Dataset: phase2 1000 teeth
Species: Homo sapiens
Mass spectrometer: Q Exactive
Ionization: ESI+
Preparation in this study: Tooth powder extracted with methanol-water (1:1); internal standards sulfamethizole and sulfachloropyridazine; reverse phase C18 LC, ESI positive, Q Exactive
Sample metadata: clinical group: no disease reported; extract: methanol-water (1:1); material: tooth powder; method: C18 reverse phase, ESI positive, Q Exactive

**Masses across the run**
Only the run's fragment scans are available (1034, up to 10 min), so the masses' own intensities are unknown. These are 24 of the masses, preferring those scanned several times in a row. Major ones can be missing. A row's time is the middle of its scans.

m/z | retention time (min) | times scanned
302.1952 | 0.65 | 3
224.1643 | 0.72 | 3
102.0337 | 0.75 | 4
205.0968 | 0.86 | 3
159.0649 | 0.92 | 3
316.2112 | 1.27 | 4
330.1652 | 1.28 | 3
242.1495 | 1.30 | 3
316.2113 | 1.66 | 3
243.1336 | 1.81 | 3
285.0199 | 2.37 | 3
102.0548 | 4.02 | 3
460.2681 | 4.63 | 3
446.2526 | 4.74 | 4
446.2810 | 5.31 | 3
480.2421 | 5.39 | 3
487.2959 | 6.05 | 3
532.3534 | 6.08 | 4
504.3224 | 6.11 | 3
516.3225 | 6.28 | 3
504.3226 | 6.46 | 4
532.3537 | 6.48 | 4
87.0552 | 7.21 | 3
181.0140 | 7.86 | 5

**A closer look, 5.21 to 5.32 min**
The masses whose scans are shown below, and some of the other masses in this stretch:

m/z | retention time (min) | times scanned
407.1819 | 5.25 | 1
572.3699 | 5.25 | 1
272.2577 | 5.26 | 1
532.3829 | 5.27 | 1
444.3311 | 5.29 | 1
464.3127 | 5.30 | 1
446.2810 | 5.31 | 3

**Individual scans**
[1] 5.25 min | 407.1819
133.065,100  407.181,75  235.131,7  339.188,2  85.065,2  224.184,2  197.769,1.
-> Fragments: 235.131 C12H20NaO3+, 133.065 C9H9O+. Best ion formula, uncertain: C23H28NaO5+. Estimated probability 0.76. Likely class: Benzene and substituted derivatives.

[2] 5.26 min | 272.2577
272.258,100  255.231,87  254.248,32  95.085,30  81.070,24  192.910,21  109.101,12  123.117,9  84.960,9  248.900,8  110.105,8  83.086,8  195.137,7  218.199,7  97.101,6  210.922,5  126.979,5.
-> Losses from the precursor: NH3 to 255.231, H2O to 254.248. Fragments: 255.231 C16H31O2+, 254.248 C16H32NO+, 123.117 C9H15+, 109.101 C8H13+, 95.085 C7H11+, 81.070 C6H9+. [M+H]+ of C16H33NO2; a weak lead is Myristoyl Ethanolamide, CCCCCCCCCCCCCC(=O)NCCO or something close to it. Estimated probability 0.62. Likely class: Organonitrogen compounds.

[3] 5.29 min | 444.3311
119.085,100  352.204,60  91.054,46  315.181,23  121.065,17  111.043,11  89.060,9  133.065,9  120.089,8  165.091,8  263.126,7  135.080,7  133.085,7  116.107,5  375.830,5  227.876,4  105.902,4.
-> Peaks explained: 315.181 C16H27O6+, 133.065 C9H9O+, 121.065 C8H9O+, 119.085 C9H11+, 111.043 C6H7O2+, 91.054 C7H7+. Tentatively CC(C)(C)CC(C)(C)c1ccc(OCCOCCOCCOCCOCCO)cc1 (C24H42O6, [M+NH4]+). Estimated probability 0.64.
Candidates for C24H42O6 [M+NH4]+, with the chance of each:
- CC(C)(C)CC(C)(C)c1ccc(OCCOCCOCCOCCOCCO)cc1, p=0.64
- other, p=0.36

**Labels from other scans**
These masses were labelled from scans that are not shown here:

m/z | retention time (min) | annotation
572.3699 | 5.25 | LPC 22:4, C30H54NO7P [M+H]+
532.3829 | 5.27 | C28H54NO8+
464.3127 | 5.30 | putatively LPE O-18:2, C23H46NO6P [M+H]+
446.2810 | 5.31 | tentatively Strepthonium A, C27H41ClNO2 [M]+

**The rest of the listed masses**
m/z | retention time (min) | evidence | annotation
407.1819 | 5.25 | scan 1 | tentatively C23H28NaO5+
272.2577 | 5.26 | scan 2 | tentatively Myristoyl Ethanolamide or an isomer, C16H33NO2 [M+H]+
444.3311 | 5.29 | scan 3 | tentatively CC(C)(C)CC(C)(C)c1ccc(OCCOCCOCCOCCOCCO)cc1, C24H42O6 [M+NH4]+, usually a lab contaminant